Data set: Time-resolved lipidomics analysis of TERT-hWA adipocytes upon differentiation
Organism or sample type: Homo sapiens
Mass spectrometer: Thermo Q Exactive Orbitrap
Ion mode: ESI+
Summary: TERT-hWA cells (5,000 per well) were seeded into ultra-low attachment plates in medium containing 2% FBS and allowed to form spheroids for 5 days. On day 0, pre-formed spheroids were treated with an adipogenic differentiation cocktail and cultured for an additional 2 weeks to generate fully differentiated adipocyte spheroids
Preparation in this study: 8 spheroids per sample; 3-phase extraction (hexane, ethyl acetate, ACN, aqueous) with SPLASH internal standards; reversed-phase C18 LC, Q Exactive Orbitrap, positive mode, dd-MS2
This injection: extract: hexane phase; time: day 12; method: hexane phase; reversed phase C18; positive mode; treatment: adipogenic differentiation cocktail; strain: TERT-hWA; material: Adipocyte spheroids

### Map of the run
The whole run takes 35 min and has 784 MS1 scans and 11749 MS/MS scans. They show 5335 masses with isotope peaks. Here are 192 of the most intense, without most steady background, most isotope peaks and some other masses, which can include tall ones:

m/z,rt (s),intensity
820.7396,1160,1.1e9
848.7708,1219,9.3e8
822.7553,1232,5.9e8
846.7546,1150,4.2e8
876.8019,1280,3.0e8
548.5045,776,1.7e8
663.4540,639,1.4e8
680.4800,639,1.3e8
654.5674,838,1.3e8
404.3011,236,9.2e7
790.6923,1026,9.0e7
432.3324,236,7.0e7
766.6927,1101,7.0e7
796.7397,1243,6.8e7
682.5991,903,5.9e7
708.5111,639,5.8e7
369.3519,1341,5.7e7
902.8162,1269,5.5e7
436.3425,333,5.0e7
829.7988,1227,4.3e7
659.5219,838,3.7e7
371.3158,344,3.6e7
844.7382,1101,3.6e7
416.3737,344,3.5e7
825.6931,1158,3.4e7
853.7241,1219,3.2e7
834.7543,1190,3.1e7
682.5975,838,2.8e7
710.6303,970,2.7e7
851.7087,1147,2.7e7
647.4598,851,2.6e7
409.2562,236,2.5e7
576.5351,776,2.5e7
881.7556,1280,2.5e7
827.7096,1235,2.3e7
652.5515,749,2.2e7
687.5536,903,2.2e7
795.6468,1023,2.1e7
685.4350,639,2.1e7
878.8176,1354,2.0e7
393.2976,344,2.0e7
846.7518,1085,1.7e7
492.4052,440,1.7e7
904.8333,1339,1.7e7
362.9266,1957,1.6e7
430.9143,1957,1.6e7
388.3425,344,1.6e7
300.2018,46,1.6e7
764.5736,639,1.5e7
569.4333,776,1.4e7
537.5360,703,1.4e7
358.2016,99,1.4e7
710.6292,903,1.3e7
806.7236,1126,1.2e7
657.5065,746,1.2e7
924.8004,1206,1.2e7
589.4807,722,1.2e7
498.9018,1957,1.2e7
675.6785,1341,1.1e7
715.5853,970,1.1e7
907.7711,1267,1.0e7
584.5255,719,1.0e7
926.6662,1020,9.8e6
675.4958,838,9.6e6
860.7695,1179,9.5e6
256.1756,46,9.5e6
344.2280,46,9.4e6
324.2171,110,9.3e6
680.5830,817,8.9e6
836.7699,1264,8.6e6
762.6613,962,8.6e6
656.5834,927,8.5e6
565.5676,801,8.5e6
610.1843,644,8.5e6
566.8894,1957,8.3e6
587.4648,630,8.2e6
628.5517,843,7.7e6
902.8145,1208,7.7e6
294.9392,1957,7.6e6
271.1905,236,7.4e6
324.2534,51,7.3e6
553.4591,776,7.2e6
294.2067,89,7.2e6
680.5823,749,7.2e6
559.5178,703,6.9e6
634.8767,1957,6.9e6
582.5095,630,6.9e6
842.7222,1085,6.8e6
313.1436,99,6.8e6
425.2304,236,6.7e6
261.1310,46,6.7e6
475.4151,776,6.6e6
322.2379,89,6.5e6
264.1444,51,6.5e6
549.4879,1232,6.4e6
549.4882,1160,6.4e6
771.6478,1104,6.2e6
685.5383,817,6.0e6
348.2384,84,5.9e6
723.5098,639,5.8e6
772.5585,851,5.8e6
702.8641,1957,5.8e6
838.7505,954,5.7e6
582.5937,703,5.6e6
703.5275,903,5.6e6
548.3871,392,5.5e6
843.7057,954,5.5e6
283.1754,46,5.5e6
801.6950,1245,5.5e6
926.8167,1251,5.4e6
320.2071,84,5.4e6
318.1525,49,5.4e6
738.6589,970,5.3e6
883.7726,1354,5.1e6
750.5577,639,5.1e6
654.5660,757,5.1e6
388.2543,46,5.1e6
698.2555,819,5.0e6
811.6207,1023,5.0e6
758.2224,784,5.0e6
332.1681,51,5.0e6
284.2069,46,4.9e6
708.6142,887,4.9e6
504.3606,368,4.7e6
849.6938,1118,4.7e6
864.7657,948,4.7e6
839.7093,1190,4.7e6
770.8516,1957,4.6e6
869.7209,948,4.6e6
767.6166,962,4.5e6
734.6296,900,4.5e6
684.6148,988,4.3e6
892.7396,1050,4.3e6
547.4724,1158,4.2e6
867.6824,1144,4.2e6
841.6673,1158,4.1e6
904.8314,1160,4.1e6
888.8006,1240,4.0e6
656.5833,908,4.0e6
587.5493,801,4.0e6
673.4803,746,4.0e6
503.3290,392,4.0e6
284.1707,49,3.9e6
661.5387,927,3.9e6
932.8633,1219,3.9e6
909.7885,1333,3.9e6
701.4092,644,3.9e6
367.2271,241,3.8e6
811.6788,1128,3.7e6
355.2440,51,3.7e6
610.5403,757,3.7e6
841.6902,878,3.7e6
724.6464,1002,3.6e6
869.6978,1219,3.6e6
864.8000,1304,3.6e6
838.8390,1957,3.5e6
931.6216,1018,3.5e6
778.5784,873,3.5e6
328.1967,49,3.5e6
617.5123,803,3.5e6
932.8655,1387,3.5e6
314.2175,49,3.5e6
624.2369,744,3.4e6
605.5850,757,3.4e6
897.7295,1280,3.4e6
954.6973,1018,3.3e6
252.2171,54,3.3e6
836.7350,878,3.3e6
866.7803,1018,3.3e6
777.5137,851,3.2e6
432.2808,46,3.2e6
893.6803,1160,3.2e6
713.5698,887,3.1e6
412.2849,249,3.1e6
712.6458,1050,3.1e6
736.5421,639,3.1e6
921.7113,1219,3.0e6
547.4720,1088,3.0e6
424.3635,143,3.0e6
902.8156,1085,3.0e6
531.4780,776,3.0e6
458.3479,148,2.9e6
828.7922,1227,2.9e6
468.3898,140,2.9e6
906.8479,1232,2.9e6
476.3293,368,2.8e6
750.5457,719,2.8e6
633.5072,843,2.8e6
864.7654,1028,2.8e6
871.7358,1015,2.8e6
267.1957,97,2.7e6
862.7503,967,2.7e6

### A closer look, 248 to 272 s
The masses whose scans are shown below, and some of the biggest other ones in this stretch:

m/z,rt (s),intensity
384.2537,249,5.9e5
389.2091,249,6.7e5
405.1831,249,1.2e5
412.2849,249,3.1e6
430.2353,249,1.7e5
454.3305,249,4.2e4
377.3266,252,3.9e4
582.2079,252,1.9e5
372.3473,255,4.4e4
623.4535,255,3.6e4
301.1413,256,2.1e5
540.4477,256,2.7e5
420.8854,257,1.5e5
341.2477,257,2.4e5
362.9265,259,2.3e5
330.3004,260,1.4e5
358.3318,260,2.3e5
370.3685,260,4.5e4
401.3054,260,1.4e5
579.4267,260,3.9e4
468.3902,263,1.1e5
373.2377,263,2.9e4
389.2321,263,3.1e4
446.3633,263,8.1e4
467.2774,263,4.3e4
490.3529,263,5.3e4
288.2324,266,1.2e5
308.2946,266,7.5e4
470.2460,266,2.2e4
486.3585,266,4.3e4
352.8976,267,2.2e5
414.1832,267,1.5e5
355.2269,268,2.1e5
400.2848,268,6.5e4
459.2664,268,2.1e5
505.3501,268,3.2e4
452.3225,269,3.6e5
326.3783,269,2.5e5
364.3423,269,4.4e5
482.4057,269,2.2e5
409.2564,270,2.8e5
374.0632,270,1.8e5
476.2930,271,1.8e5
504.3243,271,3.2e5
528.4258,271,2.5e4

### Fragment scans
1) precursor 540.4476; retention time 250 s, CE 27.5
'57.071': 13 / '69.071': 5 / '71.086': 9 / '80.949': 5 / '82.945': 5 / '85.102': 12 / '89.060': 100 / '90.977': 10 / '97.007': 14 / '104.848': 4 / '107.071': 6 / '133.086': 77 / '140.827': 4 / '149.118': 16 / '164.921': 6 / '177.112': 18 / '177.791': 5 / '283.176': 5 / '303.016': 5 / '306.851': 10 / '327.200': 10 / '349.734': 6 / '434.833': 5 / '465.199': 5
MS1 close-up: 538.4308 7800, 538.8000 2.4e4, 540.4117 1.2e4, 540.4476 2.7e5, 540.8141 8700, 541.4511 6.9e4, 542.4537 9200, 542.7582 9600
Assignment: Likely formula C28H58O8 ([M+NH4]+, ion C28H62NO8+). (p = 0.94).
Peak assignments: 283.176: C12H27O7+; 149.118: C7H17O3+; 107.071: C4H11O3+; 85.102: C6H13+; 71.086: C5H11+; 69.071: C5H9+; 57.071: C4H9+
Ranked candidates for C28H58O8 [M+NH4]+: CCCCCCCCCCCCCCOCCOCCOCCOCCOCCOCCOCCO, p=53%; not listed, p=47%

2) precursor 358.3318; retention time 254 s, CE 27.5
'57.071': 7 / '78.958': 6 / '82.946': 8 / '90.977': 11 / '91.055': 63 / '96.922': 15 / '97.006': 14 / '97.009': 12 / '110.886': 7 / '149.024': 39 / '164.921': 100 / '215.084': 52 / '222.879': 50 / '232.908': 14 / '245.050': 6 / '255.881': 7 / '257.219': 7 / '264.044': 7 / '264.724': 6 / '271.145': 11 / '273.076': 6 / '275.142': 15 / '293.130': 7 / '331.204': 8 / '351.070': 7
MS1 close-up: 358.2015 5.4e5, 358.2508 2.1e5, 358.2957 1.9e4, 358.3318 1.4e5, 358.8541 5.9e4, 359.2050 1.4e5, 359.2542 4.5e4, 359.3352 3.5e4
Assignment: By mass alone: 91.055 C7H7+, 57.071 C4H9+. The spectrum may be mixed.

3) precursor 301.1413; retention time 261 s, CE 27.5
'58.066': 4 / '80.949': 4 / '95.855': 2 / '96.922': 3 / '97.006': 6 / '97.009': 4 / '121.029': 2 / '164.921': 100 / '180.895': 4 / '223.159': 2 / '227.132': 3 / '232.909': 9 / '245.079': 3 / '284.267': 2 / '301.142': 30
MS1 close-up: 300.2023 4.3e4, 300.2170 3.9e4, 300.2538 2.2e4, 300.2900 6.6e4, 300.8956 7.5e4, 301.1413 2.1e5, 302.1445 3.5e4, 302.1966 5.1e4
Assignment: Composition C16H22NaO4+; not identified further. Another ion of the same compound would help confirm this. Much of the strong signal is not assigned to this ion.

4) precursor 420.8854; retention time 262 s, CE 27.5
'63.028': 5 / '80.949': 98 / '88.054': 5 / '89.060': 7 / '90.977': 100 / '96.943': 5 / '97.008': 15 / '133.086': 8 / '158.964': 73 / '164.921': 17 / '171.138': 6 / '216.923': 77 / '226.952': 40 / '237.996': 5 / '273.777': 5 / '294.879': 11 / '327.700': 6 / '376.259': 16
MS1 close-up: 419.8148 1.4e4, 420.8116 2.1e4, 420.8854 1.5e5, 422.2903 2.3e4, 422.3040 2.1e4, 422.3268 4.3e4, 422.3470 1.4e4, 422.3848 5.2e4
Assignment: Reads as inorganic or metal-containing ion. (p = 0.80)

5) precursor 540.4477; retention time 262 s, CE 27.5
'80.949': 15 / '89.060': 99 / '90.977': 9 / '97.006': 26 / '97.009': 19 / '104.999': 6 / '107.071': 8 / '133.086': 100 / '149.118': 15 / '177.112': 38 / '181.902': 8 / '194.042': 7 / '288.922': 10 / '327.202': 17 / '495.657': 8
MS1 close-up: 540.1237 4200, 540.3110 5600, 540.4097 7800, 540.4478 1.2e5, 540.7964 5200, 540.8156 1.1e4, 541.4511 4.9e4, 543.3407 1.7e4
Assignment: Tentatively CCCCCCCCCCCCCCOCCOCCOCCOCCOCCOCCOCCO or a related isomer (C28H58O8, [M+NH4]+). (p = 0.54). Likely class: Organooxygen compounds.
Peak assignments: 327.202: C14H31O8+; 149.118: C7H17O3+; 107.071: C4H11O3+

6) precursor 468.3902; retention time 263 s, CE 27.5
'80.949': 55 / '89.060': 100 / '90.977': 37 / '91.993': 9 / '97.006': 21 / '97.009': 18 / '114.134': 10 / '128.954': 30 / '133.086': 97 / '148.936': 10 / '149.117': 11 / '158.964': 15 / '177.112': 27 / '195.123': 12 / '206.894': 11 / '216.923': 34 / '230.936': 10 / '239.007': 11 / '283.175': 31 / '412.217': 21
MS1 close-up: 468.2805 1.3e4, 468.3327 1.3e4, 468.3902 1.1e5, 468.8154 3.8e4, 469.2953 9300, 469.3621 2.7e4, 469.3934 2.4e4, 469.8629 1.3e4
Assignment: Likely formula C24H50O7 ([M+NH4]+, ion C24H54NO7+). (p = 0.79).
Peak assignments: 283.175: C12H27O7+; 195.123: C8H19O5+; 149.117: C7H17O3+
Ranked candidates for C24H50O7 [M+NH4]+: Hexaethylene glycol monododecyl ether, CCCCCCCCCCCCOCCOCCOCCOCCOCCOCCO, p=19%; not listed, p=81%

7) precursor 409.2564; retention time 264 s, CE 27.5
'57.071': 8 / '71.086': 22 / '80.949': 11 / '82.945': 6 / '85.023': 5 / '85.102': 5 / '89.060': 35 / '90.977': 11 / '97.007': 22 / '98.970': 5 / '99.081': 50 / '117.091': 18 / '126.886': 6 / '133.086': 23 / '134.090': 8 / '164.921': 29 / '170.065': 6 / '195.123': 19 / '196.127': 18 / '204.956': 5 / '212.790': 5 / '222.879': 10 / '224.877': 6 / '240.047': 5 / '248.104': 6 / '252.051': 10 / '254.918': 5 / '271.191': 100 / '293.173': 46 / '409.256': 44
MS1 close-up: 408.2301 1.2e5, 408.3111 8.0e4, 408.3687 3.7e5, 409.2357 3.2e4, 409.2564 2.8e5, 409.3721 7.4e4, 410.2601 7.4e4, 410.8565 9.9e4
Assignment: Tentatively Tricaproin (C6:0), CCCCCC(=O)OCC(COC(=O)CCCCC)OC(=O)CCCCC (C21H38O6, [M+Na]+). (p = 0.66).
Peak assignments: 409.256: C21H38NaO6+ precursor; 293.173: C15H26NaO4+; 271.191: C15H27O4+; 195.123: C8H19O5+; 117.091: C6H13O2+; 99.081: C6H11O+; 85.102: C6H13+; 71.086: C5H11+; 57.071: C4H9+
Ranked candidates for C21H38O6 [M+Na]+: Tricaproin (C6:0), CCCCCC(=O)OCC(COC(=O)CCCCC)OC(=O)CCCCC, p=66%; 2,3-bis(2-methylpentanoyloxy)propyl 2-methylpentanoate, CCCC(C)C(=O)OCC(COC(=O)C(C)CCC)OC(=O)C(C)CCC, p=4%; 2,3-bis(2-ethylbutanoyloxy)propyl 2-ethylbutanoate, CCC(CC)C(=O)OCC(COC(=O)C(CC)CC)OC(=O)C(CC)CC, p=4%; not listed, p=26%

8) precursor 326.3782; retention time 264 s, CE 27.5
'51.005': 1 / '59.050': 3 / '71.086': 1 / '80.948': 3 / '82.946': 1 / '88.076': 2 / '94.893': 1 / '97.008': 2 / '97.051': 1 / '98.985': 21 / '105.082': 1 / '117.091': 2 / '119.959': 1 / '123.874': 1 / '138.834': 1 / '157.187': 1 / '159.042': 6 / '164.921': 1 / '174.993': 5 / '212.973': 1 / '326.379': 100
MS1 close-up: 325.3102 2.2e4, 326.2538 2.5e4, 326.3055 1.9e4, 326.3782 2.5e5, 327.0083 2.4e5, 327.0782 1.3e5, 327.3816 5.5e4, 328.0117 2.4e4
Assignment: Tentative composition C22H48N+. This spectrum alone may not be enough to confirm it.

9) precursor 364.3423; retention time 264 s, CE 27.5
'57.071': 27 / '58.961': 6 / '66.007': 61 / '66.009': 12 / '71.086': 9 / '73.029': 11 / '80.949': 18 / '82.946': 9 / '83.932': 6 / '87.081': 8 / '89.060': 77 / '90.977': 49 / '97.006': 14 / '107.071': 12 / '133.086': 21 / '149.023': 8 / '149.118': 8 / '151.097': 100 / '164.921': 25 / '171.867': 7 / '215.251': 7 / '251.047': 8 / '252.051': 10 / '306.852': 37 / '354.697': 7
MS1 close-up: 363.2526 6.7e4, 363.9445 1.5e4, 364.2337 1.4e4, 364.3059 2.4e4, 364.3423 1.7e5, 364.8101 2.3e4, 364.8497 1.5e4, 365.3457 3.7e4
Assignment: Tentatively 2-[2-(2-tetradecoxyethoxy)ethoxy]ethanol, CCCCCCCCCCCCCCOCCOCCOCCO or a related isomer (C20H42O4, [M+NH4]+). (p = 0.58).
Peak assignments: 151.097: C6H15O4+; 149.118: C7H17O3+; 107.071: C4H11O3+; 87.081: C5H11O+; 73.029: C3H5O2+; 71.086: C5H11+; 57.071: C4H9+

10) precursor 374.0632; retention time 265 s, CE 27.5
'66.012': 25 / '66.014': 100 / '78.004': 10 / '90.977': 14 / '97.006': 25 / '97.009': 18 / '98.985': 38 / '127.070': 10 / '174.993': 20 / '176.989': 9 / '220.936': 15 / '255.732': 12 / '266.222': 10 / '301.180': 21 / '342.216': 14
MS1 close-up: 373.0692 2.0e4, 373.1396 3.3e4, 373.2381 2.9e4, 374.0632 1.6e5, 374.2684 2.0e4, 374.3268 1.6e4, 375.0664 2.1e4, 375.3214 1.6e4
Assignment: Reads as inorganic or metal-containing ion. A better scan would help confirm this. (p = 0.78)

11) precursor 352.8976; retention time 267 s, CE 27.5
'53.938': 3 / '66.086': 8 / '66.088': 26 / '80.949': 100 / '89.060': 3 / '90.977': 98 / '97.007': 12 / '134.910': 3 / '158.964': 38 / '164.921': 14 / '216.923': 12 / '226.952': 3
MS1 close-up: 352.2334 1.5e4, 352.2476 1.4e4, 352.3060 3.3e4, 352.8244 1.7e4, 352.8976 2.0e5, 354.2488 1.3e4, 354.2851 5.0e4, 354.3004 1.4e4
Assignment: Reads as inorganic or metal-containing ion. (p = 0.80)

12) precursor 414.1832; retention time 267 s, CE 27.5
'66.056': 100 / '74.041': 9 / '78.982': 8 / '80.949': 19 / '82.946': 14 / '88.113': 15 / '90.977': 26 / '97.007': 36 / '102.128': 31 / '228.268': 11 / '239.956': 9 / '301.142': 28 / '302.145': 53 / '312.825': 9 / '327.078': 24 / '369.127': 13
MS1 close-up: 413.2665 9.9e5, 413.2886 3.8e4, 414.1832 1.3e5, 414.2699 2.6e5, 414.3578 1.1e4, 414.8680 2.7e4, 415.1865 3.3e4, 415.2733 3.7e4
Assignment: By mass alone: 102.128 C6H16N+, 88.113 C5H14N+. The spectrum may be mixed.

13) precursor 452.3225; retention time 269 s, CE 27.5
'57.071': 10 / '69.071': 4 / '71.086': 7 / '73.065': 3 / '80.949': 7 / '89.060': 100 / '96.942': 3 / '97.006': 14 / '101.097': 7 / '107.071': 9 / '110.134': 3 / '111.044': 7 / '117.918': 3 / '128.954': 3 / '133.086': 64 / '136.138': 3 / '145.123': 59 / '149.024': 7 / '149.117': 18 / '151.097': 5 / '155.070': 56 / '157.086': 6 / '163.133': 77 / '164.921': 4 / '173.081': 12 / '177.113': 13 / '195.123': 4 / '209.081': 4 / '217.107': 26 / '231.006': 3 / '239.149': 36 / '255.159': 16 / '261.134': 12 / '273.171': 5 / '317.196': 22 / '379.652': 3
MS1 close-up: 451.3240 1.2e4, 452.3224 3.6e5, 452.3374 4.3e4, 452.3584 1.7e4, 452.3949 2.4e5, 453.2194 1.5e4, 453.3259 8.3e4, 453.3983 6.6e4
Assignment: Likely Bis[2-(2-butoxyethoxy)ethyl] hexandioate, CCCCOCCOCCOC(=O)CCCCC(=O)OCCOCCOCCCC (C22H42O8, [M+NH4]+). (p = 0.72).
Peak assignments: 239.149: C10H23O6+; 217.107: C10H17O5+; 177.113: C8H17O4+; 173.081: C8H13O4+; 163.133: C8H19O3+ (piece *OCCOCCOCCCC); 157.086: C8H13O3+; 155.070: C8H11O3+; 151.097: C6H15O4+; 149.117: C7H17O3+; 149.024: C8H5O3+; 145.123: C8H17O2+ (piece *CCOCCOCCCC); 133.086: C6H13O3+; 111.044: C6H7O2+; 107.071: C4H11O3+; 101.097: C6H13O+ (piece *CCOCCCC); 89.060: C4H9O2+; 71.086: C5H11+; 57.071: C4H9+ (piece *CCCC)
Ranked candidates for C22H42O8 [M+NH4]+: Bis[2-(2-butoxyethoxy)ethyl] hexandioate, CCCCOCCOCCOC(=O)CCCCC(=O)OCCOCCOCCCC, p=72%; not listed, p=28%

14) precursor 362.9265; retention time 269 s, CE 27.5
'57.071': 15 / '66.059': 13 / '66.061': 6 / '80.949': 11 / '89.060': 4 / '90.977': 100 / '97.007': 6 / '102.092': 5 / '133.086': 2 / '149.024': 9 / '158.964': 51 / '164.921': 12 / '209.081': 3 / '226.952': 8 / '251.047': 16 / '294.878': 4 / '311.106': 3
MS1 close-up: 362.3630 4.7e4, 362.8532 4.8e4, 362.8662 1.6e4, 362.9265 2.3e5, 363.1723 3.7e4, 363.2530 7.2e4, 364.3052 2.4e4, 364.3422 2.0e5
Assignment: Reads as salt cluster ion. (p = 0.94) The spectrum may be mixed.

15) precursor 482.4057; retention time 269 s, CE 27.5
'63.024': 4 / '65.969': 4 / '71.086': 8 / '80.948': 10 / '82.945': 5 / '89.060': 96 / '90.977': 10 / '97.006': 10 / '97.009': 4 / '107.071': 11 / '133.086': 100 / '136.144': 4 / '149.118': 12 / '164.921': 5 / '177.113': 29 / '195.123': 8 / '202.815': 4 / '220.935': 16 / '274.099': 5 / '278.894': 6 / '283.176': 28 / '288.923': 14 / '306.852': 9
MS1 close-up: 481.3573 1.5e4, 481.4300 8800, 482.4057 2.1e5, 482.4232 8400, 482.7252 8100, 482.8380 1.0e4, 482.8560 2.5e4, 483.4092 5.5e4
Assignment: Likely formula C25H52O7 ([M+NH4]+, ion C25H56NO7+). (p = 0.88).
Peak assignments: 283.176: C12H27O7+; 195.123: C8H19O5+; 149.118: C7H17O3+; 107.071: C4H11O3+; 71.086: C5H11+
Ranked candidates for C25H52O7 [M+NH4]+: CCCCCCCCCCCCCOCCOCCOCCOCCOCCOCCO, p=27%; CCCCCCCCCCCC(C)OCCOCCOCCOCCOCCOCCO (in silico), p=8%; not listed, p=65%

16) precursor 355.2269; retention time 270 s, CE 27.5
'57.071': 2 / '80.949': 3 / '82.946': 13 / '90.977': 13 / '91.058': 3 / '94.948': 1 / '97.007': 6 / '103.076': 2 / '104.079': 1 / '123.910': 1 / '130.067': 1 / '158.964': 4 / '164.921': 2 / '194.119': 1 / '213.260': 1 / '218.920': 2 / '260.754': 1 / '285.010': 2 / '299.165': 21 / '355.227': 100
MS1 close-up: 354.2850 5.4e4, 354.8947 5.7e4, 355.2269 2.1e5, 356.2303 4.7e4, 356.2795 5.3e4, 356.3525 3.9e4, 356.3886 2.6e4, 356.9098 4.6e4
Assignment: Mass differences fit C4H8 to 299.165. By mass alone: 103.076 C5H11O2+, 57.071 C4H9+.

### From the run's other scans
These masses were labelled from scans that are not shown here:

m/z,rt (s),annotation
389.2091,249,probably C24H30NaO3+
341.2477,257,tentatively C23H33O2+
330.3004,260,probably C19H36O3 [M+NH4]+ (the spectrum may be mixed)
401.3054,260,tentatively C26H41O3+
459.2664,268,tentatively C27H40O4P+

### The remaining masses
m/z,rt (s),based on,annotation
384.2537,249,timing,probably [M+NH4]+ of the molecule that gives 389.2091 (C24H30O3)
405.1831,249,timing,probably [M+K]+ of the molecule that gives 389.2091 (C24H30O3)
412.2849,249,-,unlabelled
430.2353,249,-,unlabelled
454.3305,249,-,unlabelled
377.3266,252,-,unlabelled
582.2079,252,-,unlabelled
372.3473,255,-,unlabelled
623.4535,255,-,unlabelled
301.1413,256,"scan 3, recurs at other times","probably C16H22NaO4+ (the spectrum may be mixed) (perhaps background, or a peak's tail)"
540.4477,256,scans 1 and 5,"tentatively CCCCCCCCCCCCCCOCCOCCOCCOCCOCCOCCOCCO or an isomer, C28H58O8 [M+NH4]+, usually a lab contaminant"
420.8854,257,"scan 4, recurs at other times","probably an inorganic or metal-containing ion (perhaps background, or a peak's tail)"
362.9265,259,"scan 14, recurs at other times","probably a salt cluster ion (perhaps background, or a peak's tail)"
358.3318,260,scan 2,unlabelled
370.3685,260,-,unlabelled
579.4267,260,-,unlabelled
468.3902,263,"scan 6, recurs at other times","probably C24H50O7 [M+NH4]+ (perhaps background, or a peak's tail)"
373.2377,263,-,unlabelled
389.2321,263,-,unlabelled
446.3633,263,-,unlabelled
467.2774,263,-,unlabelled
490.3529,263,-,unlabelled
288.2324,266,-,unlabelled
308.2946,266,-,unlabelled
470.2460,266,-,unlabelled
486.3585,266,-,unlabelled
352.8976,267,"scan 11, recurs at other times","probably an inorganic or metal-containing ion (perhaps background, or a peak's tail)"
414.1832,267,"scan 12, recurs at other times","unlabelled (perhaps background, or a peak's tail)"
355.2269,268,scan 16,unlabelled
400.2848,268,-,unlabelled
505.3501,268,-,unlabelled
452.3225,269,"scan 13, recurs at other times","likely Bis[2-(2-butoxyethoxy)ethyl] hexandioate, C22H42O8 [M+NH4]+, usually a lab contaminant (perhaps background, or a peak's tail)"
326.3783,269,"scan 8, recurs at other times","tentatively C22H48N+ (perhaps background, or a peak's tail)"
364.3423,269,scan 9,"tentatively 2-[2-(2-tetradecoxyethoxy)ethoxy]ethanol or an isomer, C20H42O4 [M+NH4]+, usually a lab contaminant"
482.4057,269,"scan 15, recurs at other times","probably C25H52O7 [M+NH4]+ (perhaps background, or a peak's tail)"
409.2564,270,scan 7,"tentatively Tricaproin (C6:0), C21H38O6 [M+Na]+, often an added standard"
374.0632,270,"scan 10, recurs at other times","probably an inorganic or metal-containing ion (perhaps background, or a peak's tail)"
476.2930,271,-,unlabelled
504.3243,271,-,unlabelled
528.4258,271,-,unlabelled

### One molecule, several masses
- At 249 s, 3 masses probably come from one molecule, C24H30O3: 389.2091 [M+Na]+, 384.2537 [M+NH4]+ and 405.1831 [M+K]+.